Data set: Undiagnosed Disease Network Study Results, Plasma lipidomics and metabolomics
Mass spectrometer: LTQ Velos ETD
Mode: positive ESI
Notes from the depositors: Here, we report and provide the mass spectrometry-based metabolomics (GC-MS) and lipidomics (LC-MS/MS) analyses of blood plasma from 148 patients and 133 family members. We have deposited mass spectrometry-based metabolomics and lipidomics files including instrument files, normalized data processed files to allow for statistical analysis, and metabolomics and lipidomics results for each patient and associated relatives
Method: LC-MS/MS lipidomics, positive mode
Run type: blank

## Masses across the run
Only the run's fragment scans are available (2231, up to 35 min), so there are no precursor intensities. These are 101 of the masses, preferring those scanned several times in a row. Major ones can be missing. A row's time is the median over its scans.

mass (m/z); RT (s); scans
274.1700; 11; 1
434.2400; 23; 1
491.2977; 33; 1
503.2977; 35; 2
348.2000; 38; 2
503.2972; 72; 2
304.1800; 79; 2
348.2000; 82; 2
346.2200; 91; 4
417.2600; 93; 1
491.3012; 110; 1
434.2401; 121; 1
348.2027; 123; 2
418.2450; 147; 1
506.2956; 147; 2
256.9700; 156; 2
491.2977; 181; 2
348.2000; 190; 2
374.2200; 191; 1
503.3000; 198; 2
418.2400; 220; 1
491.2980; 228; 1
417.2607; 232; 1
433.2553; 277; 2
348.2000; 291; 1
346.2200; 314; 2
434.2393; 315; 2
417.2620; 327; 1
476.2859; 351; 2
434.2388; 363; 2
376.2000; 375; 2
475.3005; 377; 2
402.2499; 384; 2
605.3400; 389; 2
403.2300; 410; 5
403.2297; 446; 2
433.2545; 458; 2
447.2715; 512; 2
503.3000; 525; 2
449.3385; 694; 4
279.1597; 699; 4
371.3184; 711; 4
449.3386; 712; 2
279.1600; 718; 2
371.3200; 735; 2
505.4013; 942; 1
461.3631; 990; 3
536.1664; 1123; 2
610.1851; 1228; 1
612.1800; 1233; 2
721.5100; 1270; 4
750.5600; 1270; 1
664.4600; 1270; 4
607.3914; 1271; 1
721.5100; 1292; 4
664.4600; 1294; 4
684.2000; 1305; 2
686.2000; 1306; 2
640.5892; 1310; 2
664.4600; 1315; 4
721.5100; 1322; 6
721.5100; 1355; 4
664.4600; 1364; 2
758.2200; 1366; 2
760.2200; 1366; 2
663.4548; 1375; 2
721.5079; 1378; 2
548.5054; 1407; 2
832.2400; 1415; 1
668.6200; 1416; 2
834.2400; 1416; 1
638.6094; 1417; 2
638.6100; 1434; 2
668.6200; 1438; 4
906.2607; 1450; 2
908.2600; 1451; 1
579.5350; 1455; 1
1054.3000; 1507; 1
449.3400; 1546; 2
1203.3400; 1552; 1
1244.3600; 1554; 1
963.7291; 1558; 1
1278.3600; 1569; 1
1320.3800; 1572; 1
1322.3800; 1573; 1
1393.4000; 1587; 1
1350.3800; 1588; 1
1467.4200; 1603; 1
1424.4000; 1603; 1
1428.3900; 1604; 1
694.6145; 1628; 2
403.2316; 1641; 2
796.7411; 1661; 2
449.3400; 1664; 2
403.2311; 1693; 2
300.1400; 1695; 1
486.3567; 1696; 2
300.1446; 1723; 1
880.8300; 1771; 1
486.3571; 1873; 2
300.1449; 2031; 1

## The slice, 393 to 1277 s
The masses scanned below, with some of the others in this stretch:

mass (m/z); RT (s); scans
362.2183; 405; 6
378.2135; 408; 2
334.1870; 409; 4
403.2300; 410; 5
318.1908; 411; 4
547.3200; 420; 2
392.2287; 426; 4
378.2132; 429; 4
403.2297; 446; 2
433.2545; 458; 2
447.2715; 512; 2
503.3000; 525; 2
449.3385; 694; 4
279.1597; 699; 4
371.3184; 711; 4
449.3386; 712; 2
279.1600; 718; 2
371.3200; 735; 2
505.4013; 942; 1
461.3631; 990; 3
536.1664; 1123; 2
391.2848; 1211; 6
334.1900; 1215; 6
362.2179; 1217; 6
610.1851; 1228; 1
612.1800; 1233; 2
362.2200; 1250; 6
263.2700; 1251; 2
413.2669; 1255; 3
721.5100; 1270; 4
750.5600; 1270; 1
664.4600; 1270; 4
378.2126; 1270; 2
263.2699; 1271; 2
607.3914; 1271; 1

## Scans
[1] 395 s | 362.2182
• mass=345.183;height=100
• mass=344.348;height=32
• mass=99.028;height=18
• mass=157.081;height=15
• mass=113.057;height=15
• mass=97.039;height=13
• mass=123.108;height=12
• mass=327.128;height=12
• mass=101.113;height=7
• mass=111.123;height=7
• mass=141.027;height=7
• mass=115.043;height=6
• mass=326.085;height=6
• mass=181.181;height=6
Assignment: The ion is C17H32NO7+. This scan alone may not settle the call. Some main peaks are unassigned, so the spectrum may be mixed.

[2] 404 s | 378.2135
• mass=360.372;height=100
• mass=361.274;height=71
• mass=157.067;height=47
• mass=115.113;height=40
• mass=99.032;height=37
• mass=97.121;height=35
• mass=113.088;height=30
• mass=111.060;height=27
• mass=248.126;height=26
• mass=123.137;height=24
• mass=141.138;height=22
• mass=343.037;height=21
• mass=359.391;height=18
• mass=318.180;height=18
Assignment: No confident formula. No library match.

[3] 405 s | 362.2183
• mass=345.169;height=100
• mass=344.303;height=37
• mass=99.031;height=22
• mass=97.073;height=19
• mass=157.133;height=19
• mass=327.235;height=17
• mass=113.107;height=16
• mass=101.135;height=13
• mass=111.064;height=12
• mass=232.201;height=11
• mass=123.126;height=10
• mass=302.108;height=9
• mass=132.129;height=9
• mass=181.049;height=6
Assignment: The ion is C17H32NO7+. This scan alone may not settle the call.

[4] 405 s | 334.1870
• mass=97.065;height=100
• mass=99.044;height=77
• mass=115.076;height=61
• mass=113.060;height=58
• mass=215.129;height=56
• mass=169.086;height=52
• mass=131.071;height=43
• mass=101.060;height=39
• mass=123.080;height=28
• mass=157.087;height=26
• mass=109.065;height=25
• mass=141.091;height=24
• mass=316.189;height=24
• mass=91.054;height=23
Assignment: C15H28NO7+; most likely C15H24O7 as [M+NH4]+. No structure assigned. This scan alone may not settle the call. Confidence 0.71.
Peaks: 91.054 = C7H7+ | 97.065 = C6H9O+ | 99.044 = C5H7O2+ | 101.060 = C5H9O2+ | 109.065 = C7H9O+ | 113.060 = C6H9O2+ | 115.076 = C6H11O2+ | 123.080 = C8H11O+ | 131.071 = C6H11O3+ | 141.091 = C8H13O2+ | 157.087 = C8H13O3+ | 169.086 = C9H13O3+ | 215.129 = C11H19O4+

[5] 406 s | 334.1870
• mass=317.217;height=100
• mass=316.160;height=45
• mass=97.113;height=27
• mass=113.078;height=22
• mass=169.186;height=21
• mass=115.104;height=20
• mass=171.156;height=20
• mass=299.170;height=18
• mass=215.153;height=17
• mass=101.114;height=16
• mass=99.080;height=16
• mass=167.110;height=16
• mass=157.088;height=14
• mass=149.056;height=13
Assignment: Ion formula probably C15H28NO7+. This scan alone may not settle the call.

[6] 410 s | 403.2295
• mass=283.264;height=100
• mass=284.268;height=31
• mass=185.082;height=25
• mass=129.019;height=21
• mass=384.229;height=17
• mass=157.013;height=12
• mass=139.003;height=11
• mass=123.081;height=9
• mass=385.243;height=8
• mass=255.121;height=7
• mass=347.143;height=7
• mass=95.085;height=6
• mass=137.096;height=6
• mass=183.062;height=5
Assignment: Fragments with one fitting formula: 157.013 C6H5O5+, 137.096 C9H13O+, 129.019 C5H5O4+, 123.081 C8H11O+, 95.085 C7H11+. No confident formula. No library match.

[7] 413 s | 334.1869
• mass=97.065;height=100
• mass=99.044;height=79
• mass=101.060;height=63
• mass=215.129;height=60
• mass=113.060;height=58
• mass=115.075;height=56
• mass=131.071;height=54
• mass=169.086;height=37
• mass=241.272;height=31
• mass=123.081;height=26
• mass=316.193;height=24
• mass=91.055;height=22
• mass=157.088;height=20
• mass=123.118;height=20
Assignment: C15H28NO7+; most likely C15H24O7 as [M+NH4]+. No structure assigned. This scan alone may not settle the call. Confidence 0.74.
Peaks: 91.055 = C7H7+ | 97.065 = C6H9O+ | 99.044 = C5H7O2+ | 101.060 = C5H9O2+ | 113.060 = C6H9O2+ | 115.075 = C6H11O2+ | 123.081 = C8H11O+ | 123.118 = C9H15+ | 131.071 = C6H11O3+ | 169.086 = C9H13O3+ | 215.129 = C11H19O4+

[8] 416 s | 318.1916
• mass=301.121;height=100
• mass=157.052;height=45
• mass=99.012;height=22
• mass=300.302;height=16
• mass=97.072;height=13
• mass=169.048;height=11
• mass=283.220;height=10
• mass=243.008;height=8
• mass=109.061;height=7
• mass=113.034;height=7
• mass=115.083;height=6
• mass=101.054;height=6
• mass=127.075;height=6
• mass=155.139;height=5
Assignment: The ion is C15H28NO6+. This scan alone may not settle the call. Some main peaks are unassigned, so the spectrum may be mixed.

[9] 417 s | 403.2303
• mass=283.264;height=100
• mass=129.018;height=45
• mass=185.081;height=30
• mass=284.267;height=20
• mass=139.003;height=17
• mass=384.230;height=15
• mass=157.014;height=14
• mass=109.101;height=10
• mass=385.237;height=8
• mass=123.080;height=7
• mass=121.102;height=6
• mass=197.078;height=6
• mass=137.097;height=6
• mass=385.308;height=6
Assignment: Fragments with one fitting formula: 157.014 C6H5O5+, 137.097 C9H13O+, 121.102 C9H13+, 109.101 C8H13+. No confident formula. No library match.

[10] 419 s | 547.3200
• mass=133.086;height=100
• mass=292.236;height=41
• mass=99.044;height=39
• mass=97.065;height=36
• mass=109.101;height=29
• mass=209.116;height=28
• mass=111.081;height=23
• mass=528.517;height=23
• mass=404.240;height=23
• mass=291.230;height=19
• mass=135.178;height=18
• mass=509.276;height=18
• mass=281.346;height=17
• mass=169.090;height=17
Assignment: Fragments with one fitting formula: 133.086 C6H13O3+, 111.081 C7H11O+, 109.101 C8H13+, 99.044 C5H7O2+, 97.065 C6H9O+. Often a marker: 133.086 (polyethylene glycol unit); isomers are possible. No confident formula. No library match.

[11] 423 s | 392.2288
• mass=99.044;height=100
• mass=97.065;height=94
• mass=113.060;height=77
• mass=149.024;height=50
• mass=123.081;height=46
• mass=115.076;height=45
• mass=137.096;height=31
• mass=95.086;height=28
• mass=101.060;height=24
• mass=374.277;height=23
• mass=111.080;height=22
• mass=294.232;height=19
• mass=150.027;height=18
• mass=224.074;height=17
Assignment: Ion formula probably C18H34NO8+. This scan alone may not settle the call. Confidence 0.74.
Peaks: 95.086 = C7H11+ | 97.065 = C6H9O+ | 99.044 = C5H7O2+ | 101.060 = C5H9O2+ | 111.080 = C7H11O+ | 113.060 = C6H9O2+ | 115.076 = C6H11O2+ | 123.081 = C8H11O+ | 137.096 = C9H13O+ | 149.024 = C8H5O3+

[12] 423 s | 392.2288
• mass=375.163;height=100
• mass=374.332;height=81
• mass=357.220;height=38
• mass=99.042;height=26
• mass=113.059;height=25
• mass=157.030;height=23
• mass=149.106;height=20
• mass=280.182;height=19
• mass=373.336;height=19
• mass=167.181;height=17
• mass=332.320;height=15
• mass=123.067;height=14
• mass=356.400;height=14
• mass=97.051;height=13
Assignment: Ion formula probably C18H34NO8+. This scan alone may not settle the call.

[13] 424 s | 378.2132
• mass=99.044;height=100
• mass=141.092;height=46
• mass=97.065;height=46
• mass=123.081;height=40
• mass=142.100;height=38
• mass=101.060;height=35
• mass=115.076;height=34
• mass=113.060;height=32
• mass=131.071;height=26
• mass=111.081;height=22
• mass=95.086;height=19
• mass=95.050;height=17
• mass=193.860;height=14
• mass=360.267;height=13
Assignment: Formula candidates: C17H32NO8+ 0.74. Top candidate: [M+NH4]+ of C17H28O8. Under C17H32NO8+: assigned product ions: 141.092 C8H13O2+, 131.071 C6H11O3+, 123.081 C8H11O+, 115.076 C6H11O2+, 113.060 C6H9O2+, 111.081 C7H11O+, 101.060 C5H9O2+, 99.044 C5H7O2+, 97.065 C6H9O+, 95.086 C7H11+, 95.050 C6H7O+. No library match.

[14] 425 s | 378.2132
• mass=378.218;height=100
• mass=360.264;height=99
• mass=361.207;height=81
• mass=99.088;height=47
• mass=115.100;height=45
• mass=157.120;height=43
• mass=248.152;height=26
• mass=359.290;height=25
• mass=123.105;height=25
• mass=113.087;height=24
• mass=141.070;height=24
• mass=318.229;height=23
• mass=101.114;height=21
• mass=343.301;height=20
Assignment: Fragments with one fitting formula: 141.070 C11H9+. No confident formula. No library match.

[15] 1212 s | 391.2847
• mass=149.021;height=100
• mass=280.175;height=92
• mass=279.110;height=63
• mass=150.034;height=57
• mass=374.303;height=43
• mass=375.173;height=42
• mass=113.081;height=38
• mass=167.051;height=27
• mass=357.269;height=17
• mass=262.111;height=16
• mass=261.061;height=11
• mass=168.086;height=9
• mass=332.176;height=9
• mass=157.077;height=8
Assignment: Ion formula probably C24H39O4+. Some main peaks are unassigned, so the spectrum may be mixed.

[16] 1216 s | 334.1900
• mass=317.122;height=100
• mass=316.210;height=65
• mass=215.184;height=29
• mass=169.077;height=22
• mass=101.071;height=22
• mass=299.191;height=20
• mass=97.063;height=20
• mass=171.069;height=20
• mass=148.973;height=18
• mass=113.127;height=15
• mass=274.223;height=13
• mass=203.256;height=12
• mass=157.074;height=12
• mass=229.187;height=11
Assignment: Fragments with one fitting formula: 169.077 C11H9N2+, 101.071 C4H9N2O+. No confident formula. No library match.

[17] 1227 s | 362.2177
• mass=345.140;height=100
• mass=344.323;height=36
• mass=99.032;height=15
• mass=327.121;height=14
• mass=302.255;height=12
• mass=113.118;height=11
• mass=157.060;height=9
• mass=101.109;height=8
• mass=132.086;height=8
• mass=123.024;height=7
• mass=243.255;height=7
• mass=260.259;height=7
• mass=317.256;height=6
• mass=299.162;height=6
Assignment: The ion is C17H32NO7+. This scan alone may not settle the call.

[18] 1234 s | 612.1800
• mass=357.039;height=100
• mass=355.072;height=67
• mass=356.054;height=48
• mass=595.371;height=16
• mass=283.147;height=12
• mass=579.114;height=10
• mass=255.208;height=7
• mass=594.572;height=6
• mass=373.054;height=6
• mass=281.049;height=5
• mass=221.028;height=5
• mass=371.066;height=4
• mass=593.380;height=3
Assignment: Reads as siloxane background ion. Confidence 0.95.

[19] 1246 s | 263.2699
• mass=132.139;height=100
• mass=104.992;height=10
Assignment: Ion formula probably C14H35N2O2+. Confidence 0.74.
Peaks: 132.139 = C7H18NO+

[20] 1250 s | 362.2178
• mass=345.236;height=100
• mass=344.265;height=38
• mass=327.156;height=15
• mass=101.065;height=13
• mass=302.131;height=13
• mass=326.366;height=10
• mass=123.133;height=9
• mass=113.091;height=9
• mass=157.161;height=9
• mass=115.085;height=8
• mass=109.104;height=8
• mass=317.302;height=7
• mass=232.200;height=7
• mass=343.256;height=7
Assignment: The ion is C17H32NO7+. This scan alone may not settle the call.

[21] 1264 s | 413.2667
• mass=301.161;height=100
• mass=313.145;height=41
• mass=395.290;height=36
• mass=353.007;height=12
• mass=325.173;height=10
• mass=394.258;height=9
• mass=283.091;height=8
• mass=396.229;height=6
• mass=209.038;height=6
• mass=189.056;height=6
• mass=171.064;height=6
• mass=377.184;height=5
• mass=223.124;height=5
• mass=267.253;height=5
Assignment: Ion formula probably C24H38NaO4+. This scan alone may not settle the call.

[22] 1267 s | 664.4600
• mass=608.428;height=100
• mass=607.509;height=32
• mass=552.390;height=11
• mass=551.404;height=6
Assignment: Ion formula probably C42H64O4P+. What was isolated is the M+1 isotope of that ion.

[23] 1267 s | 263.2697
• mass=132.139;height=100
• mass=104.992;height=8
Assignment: Ion formula probably C14H35N2O2+. Confidence 0.74.
Peaks: 132.139 = C7H18NO+

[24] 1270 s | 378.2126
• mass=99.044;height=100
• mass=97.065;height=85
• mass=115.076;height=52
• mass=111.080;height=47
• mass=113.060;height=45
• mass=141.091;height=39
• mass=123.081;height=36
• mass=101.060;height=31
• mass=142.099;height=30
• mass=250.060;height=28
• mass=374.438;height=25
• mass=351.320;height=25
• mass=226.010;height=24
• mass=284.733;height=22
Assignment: Ion formula probably C17H32NO8+. This scan alone may not settle the call. Confidence 0.78.
Peaks: 97.065 = C6H9O+ | 99.044 = C5H7O2+ | 101.060 = C5H9O2+ | 111.080 = C7H11O+ | 113.060 = C6H9O2+ | 115.076 = C6H11O2+ | 123.081 = C8H11O+ | 141.091 = C8H13O2+

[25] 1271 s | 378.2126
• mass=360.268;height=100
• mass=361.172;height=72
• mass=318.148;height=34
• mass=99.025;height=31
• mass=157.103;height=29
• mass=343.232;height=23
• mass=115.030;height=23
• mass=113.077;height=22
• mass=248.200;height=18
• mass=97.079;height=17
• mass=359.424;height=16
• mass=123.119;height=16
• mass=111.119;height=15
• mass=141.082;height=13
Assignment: Ion formula probably C17H32NO8+. This scan alone may not settle the call.

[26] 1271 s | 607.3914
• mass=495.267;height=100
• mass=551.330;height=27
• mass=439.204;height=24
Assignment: C38H56O4P+; most likely C38H55O4P as [M+H]+. No structure assigned. Confidence 0.88.
Peaks: 439.204 = C26H32O4P+ | 495.267 = C30H40O4P+ | 551.330 = C34H48O4P+ loss of C4H8
Chance of each structure for C38H55O4P [M+H]+: CC(C)(C)c1ccc(OP(=O)(Oc2ccc(C(C)(C)C)cc2C(C)(C)C)Oc2ccc(C(C)(C)C)cc2C(C)(C)C)cc1 (in silico) (16%) | (2-tert-butylphenyl) bis(2,4-ditert-butylphenyl) phosphate, CC(C)(C)c1ccc(OP(=O)(Oc2ccccc2C(C)(C)C)Oc2ccc(C(C)(C)C)cc2C(C)(C)C)c(C(C)(C)C)c1 (4%) | none of these (80%)

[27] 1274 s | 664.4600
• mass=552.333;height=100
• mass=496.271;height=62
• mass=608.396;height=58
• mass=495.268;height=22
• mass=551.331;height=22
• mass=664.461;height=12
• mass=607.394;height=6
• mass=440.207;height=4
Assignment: Mass differences fit C4H8 to 608.396. Formula candidates: C41H62NO6+ 0.11. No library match.

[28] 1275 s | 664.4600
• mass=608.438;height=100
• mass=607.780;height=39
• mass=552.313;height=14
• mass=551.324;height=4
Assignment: [M+H]+ of C42H63O4P; best candidate, uncertain: Tris(2,4-di-tert-butylphenyl)phosphate, CC(C)(C)c1ccc(OP(=O)(Oc2ccc(C(C)(C)C)cc2C(C)(C)C)Oc2ccc(C(C)(C)C)cc2C(C)(C)C)c(C(C)(C)C)c1. What was isolated is the M+1 isotope of that ion. Confidence 0.58.

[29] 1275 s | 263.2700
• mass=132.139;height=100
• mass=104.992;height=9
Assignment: Ion formula probably C14H35N2O2+. Confidence 0.74.
Peaks: 132.139 = C7H18NO+

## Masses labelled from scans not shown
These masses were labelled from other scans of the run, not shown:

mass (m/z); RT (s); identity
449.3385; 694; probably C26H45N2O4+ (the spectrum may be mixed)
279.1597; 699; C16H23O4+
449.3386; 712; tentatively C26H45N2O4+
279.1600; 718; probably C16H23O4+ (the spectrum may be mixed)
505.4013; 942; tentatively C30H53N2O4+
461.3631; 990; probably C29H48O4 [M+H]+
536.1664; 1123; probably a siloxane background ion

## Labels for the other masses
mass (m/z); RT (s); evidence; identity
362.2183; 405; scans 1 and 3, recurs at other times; probably C17H32NO7+ (the spectrum may be mixed) (perhaps background, or a peak's tail)
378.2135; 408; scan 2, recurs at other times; unassigned (perhaps background, or a peak's tail)
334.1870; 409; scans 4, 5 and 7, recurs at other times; probably C15H24O7 [M+NH4]+ (perhaps background, or a peak's tail)
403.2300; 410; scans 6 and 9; unassigned
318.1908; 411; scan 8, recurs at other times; probably C15H28NO6+ (the spectrum may be mixed) (perhaps background, or a peak's tail)
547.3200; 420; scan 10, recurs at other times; unassigned (perhaps background, or a peak's tail)
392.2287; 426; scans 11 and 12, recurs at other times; tentatively C18H34NO8+ (perhaps background, or a peak's tail)
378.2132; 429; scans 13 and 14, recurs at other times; unassigned (perhaps background, or a peak's tail)
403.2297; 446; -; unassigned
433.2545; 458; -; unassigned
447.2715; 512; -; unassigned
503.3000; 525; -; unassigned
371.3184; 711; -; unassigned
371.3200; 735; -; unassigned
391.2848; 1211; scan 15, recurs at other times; tentatively C24H39O4+ (the spectrum may be mixed) (perhaps background, or a peak's tail)
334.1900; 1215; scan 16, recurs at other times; unassigned (perhaps background, or a peak's tail)
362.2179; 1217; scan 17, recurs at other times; probably C17H32NO7+ (perhaps background, or a peak's tail)
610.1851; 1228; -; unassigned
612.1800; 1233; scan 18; probably a siloxane background ion
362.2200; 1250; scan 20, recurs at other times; probably C17H32NO7+ (perhaps background, or a peak's tail)
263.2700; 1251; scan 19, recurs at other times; tentatively C14H35N2O2+ (perhaps background, or a peak's tail)
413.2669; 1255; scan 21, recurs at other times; tentatively C24H38NaO4+ (perhaps background, or a peak's tail)
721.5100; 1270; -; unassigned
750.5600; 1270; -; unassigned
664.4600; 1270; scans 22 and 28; perhaps an isotope peak of C42H64O4P+
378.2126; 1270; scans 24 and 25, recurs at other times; tentatively C17H32NO8+ (perhaps background, or a peak's tail)
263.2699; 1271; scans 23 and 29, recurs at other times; tentatively C14H35N2O2+ (perhaps background, or a peak's tail)
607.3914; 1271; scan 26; probably C38H55O4P [M+H]+